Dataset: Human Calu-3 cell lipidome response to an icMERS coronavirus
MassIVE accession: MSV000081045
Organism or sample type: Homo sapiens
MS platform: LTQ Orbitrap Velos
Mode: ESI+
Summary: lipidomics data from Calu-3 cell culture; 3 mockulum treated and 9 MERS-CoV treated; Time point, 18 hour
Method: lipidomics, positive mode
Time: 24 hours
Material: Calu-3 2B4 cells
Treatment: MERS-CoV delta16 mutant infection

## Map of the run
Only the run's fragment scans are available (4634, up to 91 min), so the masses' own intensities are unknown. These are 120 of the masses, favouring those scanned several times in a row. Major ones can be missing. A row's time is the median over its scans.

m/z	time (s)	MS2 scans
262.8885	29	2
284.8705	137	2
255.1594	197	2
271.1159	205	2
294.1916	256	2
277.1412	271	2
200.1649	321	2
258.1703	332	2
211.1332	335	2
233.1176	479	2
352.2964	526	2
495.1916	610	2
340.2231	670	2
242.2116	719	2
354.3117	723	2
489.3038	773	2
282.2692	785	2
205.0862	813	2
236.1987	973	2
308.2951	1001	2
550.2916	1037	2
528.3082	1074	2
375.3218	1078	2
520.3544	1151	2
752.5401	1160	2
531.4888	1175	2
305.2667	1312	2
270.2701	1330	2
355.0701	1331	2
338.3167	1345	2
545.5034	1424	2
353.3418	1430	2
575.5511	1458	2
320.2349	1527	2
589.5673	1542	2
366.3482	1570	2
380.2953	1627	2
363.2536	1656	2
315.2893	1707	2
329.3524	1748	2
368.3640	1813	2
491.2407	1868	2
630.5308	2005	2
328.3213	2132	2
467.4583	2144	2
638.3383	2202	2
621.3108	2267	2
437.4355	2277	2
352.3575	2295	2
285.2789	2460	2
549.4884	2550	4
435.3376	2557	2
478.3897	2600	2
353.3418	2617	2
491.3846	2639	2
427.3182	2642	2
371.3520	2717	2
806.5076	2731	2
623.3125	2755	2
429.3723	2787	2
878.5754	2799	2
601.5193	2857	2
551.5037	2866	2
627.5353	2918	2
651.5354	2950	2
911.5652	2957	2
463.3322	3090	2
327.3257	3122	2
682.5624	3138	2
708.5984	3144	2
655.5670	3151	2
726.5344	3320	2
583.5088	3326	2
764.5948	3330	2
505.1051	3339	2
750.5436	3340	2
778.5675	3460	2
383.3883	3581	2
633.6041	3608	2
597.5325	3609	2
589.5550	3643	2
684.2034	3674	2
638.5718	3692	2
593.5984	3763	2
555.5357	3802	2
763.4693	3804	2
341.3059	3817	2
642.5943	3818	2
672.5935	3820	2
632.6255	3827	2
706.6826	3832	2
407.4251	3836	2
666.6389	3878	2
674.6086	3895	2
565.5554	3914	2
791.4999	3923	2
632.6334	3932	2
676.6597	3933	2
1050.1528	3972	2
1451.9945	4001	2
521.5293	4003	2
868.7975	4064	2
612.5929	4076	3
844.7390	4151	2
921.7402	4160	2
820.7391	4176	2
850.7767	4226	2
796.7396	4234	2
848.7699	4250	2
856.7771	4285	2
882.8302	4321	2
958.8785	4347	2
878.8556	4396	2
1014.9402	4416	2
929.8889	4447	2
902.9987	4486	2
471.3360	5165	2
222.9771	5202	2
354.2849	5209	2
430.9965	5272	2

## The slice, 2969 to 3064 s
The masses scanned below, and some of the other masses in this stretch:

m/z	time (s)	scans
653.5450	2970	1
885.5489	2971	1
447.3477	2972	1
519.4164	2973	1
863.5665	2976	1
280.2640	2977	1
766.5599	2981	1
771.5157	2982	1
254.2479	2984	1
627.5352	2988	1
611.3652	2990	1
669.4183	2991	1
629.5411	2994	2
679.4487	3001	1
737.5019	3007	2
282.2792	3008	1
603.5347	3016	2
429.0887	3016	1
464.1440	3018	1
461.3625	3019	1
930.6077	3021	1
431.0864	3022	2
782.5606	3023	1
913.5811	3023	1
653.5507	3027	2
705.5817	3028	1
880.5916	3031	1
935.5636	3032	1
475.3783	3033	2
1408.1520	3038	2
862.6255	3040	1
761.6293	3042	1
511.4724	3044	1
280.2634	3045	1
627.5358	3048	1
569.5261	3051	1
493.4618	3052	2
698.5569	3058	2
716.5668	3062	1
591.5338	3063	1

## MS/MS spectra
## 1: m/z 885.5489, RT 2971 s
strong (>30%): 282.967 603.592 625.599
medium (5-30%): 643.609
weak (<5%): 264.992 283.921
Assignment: Composition C45H83NaO13P+; not identified further. This scan alone may not settle the call.

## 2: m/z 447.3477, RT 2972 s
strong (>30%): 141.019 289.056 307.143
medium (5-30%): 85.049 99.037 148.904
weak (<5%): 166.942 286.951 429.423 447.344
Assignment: Best ion formula, uncertain: C28H47O4+. This scan alone may not settle the call. Much of the strong signal is not assigned to this ion.

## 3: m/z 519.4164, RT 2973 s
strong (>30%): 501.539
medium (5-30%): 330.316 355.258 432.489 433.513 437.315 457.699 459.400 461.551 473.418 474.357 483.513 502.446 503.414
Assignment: Best ion formula, uncertain: C31H55N2O4+. This scan alone may not settle the call.

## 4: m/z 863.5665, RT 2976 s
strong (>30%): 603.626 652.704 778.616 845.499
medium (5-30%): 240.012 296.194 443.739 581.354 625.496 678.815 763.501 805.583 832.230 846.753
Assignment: Best ion formula, uncertain: C45H84O13P+. This ion alone may not settle the call. Much of the strong signal is not assigned to this ion.

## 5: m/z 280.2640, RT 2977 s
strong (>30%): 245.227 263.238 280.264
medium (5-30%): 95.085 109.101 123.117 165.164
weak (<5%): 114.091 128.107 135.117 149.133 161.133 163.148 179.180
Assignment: Composition C18H34NO+; not identified further.
Peak assignments:
- 280.264 C18H34NO+ precursor
- 263.238 C18H31O+ (NH3 lost)
- 245.227 C18H29+ (H2O + NH3 lost)
- 179.180 C13H23+
- 165.164 C12H21+
- 163.148 C12H19+
- 149.133 C11H17+
- 135.117 C10H15+
- 128.107 C7H14NO+
- 123.117 C9H15+
- 114.091 C6H12NO+
- 109.101 C8H13+
- 95.085 C7H11+

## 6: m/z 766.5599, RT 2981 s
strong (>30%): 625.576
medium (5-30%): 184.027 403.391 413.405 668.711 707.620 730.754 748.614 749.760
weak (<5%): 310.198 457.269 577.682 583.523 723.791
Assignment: Best ion formula, uncertain: C40H81NO10P+. This scan alone may not settle the call.
Peak assignments:
- 625.576 C39H77O5+

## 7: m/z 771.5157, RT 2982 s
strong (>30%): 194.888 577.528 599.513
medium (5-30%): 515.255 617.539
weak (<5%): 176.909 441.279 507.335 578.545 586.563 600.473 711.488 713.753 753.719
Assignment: Best ion formula, uncertain: C42H76O10P+.

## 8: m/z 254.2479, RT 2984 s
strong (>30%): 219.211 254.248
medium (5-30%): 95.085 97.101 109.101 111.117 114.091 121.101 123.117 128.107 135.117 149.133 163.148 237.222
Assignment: C16H32NO+; most likely C16H31NO as [M+H]+. No structure assigned.
Peak assignments:
- 254.248 C16H32NO+ precursor
- 237.222 C16H29O+ (NH3 lost)
- 219.211 C16H27+ (H2O + NH3 lost)
- 135.117 C10H15+
- 128.107 C7H14NO+
- 123.117 C9H15+
- 121.101 C9H13+
- 114.091 C6H12NO+
- 111.117 C8H15+
- 109.101 C8H13+
- 97.101 C7H13+
- 95.085 C7H11+

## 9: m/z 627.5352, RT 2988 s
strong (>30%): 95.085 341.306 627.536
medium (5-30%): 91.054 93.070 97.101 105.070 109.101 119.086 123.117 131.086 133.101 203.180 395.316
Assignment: Best ion formula, uncertain: C41H71O4+.
Peak assignments:
- 627.536 C41H71O4+ precursor
- 395.316 C24H43O4+
- 341.306 C21H41O3+
- 203.180 C15H23+
- 133.101 C10H13+
- 131.086 C10H11+
- 123.117 C9H15+
- 119.086 C9H11+
- 109.101 C8H13+
- 105.070 C8H9+
- 97.101 C7H13+
- 95.085 C7H11+
- 93.070 C7H9+
- 91.054 C7H7+

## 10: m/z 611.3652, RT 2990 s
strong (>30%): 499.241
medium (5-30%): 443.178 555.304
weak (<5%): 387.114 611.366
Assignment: Best ion formula, uncertain: C40H52O3P+. Class: Benzene and substituted derivatives.
Ranked candidates for C40H51O3P [M+H]+:
- CC(C)(C)c1ccc(OP(Oc2ccc(-c3ccccc3)cc2)Oc2ccc(C(C)(C)C)cc2C(C)(C)C)c(C(C)(C)C)c1 (in silico), p=0.10
- other, p=0.90
Peak assignments:
- 611.366 C40H52O3P+ precursor
- 555.304 C36H44O3P+ (C4H8 lost)
- 499.241 C32H36O3P+
- 443.178 C28H28O3P+

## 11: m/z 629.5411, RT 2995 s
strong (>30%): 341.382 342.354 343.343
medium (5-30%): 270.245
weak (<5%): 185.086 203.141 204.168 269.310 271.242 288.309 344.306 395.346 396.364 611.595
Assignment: Best ion formula, uncertain: C41H71O4+. The selected precursor is its M+2 isotope peak.

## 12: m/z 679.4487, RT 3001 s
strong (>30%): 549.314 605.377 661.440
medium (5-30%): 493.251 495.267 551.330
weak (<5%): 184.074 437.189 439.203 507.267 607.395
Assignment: Mass differences fit H2O to 661.440. Ranked ion formulas (unconfirmed): C42H64O5P+, score 0.51; C32H63N4O11+, score 0.13. If right, neutral C42H63O5P, [M+H]+. Assuming C42H64O5P+: peaks explained: 661.440 C42H62O4P+, 605.377 C38H54O4P+, 551.330 C34H48O4P+, 549.314 C34H46O4P+, 495.267 C30H40O4P+, 493.251 C30H38O4P+. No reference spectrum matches.

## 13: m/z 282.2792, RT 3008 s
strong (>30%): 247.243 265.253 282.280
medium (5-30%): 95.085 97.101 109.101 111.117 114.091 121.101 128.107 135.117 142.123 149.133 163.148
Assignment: Tentatively the lipid FA 18:1 amide (C18H35NO, [M+H]+).
Peak assignments:
- 282.280 C18H36NO+ precursor
- 265.253 C18H33O+ (NH3 lost)
- 247.243 C18H31+ (H2O + NH3 lost)
- 149.133 C11H17+
- 142.123 C8H16NO+
- 135.117 C10H15+
- 128.107 C7H14NO+
- 121.101 C9H13+
- 114.091 C6H12NO+
- 111.117 C8H15+
- 109.101 C8H13+
- 97.101 C7H13+
- 95.085 C7H11+

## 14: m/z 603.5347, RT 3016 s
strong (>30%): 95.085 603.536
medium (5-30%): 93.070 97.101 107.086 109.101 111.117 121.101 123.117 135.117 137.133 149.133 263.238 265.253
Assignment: C39H71O4+; most likely C39H72O5 as [M+H-H2O]+. No structure assigned.
Peak assignments:
- 603.536 C39H71O4+ precursor
- 265.253 C18H33O+
- 263.238 C18H31O+
- 149.133 C11H17+
- 137.133 C10H17+
- 135.117 C10H15+
- 123.117 C9H15+
- 121.101 C9H13+
- 111.117 C8H15+
- 109.101 C8H13+
- 107.086 C8H11+
- 97.101 C7H13+
- 95.085 C7H11+
- 93.070 C7H9+

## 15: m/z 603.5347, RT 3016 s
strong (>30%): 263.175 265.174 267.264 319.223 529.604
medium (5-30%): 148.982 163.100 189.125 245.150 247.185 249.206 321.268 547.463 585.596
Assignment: Best ion formula, uncertain: C39H71O4+.

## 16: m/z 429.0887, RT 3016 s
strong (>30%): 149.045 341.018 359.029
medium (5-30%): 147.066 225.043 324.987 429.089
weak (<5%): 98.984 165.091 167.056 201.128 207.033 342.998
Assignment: Reads as siloxane background ion.

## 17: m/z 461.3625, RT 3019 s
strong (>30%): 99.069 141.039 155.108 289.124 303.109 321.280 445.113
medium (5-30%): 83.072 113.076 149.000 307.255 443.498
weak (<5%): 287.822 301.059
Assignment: Composition C29H49O4+; not identified further. This scan alone may not settle the call. Much of the strong signal is not assigned to this ion.

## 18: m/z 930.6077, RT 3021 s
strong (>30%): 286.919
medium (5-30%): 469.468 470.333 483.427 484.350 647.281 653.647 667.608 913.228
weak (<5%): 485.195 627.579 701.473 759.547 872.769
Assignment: Best ion formula, uncertain: C49H89NO13P+. Much of the strong signal is not assigned to this ion.

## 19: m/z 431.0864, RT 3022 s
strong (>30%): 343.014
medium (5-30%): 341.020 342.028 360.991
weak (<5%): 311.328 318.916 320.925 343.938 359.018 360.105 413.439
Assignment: Ranked ion formulas (unconfirmed): C15H19N4O9S+, score 0.32. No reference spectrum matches.

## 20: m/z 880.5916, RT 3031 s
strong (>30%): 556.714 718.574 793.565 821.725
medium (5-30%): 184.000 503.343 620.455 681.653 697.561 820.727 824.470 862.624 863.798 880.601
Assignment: Best ion formula, uncertain: C45H87NO13P+. This scan alone may not settle the call.

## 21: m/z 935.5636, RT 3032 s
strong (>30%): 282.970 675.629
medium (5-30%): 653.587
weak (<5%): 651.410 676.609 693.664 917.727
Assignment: Tentatively the lipid PI 40:5 (C49H85O13P, [M+Na]+). This scan alone may not settle the call.
Peak assignments:
- 675.629 C44H83O4+

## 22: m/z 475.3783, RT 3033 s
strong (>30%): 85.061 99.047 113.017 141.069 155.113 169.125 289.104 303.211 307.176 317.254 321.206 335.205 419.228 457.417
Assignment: Composition C30H51O4+; not identified further. This scan alone may not settle the call. Much of the strong signal is not assigned to this ion.

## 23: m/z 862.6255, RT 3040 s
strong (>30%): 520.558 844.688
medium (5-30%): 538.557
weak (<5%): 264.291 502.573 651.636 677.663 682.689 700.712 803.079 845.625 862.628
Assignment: Composition C46H88NO13+; not identified further. This scan alone may not settle the call. Much of the strong signal is not assigned to this ion.

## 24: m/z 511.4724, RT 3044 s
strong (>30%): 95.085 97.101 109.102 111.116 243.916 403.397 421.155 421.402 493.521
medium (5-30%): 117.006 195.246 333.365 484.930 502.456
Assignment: Best ion formula, uncertain: C32H63O4+.

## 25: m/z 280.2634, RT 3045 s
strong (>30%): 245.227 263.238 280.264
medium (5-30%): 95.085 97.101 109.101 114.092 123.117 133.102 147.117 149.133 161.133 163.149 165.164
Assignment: C18H34NO+; most likely C18H33NO as [M+H]+. No structure assigned.
Peak assignments:
- 280.264 C18H34NO+ precursor
- 263.238 C18H31O+ (NH3 lost)
- 245.227 C18H29+ (H2O + NH3 lost)
- 165.164 C12H21+
- 163.149 C12H19+
- 149.133 C11H17+
- 147.117 C11H15+
- 133.102 C10H13+
- 123.117 C9H15+
- 114.092 C6H12NO+
- 109.101 C8H13+
- 97.101 C7H13+
- 95.085 C7H11+

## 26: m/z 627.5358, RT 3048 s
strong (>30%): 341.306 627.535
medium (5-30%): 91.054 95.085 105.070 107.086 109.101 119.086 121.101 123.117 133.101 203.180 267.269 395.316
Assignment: Best ion formula, uncertain: C41H71O4+.
Peak assignments:
- 627.535 C41H71O4+ precursor
- 395.316 C24H43O4+
- 341.306 C21H41O3+
- 267.269 C18H35O+
- 203.180 C15H23+
- 133.101 C10H13+
- 123.117 C9H15+
- 121.101 C9H13+
- 119.086 C9H11+
- 109.101 C8H13+
- 107.086 C8H11+
- 105.070 C8H9+
- 95.085 C7H11+
- 91.054 C7H7+

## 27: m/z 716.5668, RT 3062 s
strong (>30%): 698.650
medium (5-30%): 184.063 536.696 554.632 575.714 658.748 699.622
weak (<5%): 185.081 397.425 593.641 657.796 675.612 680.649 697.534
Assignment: Best ion formula, uncertain: C40H78NO9+. This scan alone may not settle the call. Much of the strong signal is not assigned to this ion.

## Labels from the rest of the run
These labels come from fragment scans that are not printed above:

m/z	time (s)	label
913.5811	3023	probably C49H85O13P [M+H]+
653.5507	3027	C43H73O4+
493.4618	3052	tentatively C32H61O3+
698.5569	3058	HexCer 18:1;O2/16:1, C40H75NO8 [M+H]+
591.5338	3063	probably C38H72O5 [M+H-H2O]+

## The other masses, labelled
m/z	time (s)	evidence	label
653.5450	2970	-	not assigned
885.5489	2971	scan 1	probably C45H83NaO13P+
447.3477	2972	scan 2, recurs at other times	tentatively C28H47O4+ (the spectrum may be mixed) (perhaps background, or a peak's tail)
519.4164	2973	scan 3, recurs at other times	tentatively C31H55N2O4+ (perhaps background, or a peak's tail)
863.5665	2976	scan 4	tentatively C45H84O13P+ (the spectrum may be mixed)
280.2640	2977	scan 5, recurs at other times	C18H34NO+ (perhaps background, or a peak's tail)
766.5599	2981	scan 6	tentatively C40H81NO10P+
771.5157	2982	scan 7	tentatively C42H76O10P+
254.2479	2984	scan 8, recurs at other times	probably C16H31NO [M+H]+ (perhaps background, or a peak's tail)
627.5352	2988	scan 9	tentatively C41H71O4+
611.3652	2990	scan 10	tentatively C40H52O3P+
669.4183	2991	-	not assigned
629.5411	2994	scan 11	perhaps an isotope peak of C41H71O4+
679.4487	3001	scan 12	not assigned
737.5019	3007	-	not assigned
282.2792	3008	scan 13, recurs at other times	tentatively FA 18:1 amide, C18H35NO [M+H]+, usually a lab contaminant (perhaps background, or a peak's tail)
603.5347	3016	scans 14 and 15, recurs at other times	probably C39H72O5 [M+H-H2O]+ (perhaps background, or a peak's tail)
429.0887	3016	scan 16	probably a siloxane background ion
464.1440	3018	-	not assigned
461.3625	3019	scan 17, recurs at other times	probably C29H49O4+ (the spectrum may be mixed) (perhaps background, or a peak's tail)
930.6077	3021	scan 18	tentatively C49H89NO13P+ (the spectrum may be mixed)
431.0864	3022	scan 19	not assigned
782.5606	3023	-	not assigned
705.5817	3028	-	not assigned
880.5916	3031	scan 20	tentatively C45H87NO13P+
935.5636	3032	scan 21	tentatively PI 40:5, C49H85O13P [M+Na]+
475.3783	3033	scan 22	probably C30H51O4+ (the spectrum may be mixed)
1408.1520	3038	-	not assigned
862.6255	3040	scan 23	probably C46H88NO13+ (the spectrum may be mixed)
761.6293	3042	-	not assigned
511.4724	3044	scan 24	tentatively C32H63O4+
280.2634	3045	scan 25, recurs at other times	probably C18H33NO [M+H]+ (perhaps background, or a peak's tail)
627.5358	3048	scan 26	tentatively C41H71O4+
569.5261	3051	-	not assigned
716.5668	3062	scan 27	tentatively C40H78NO9+ (the spectrum may be mixed)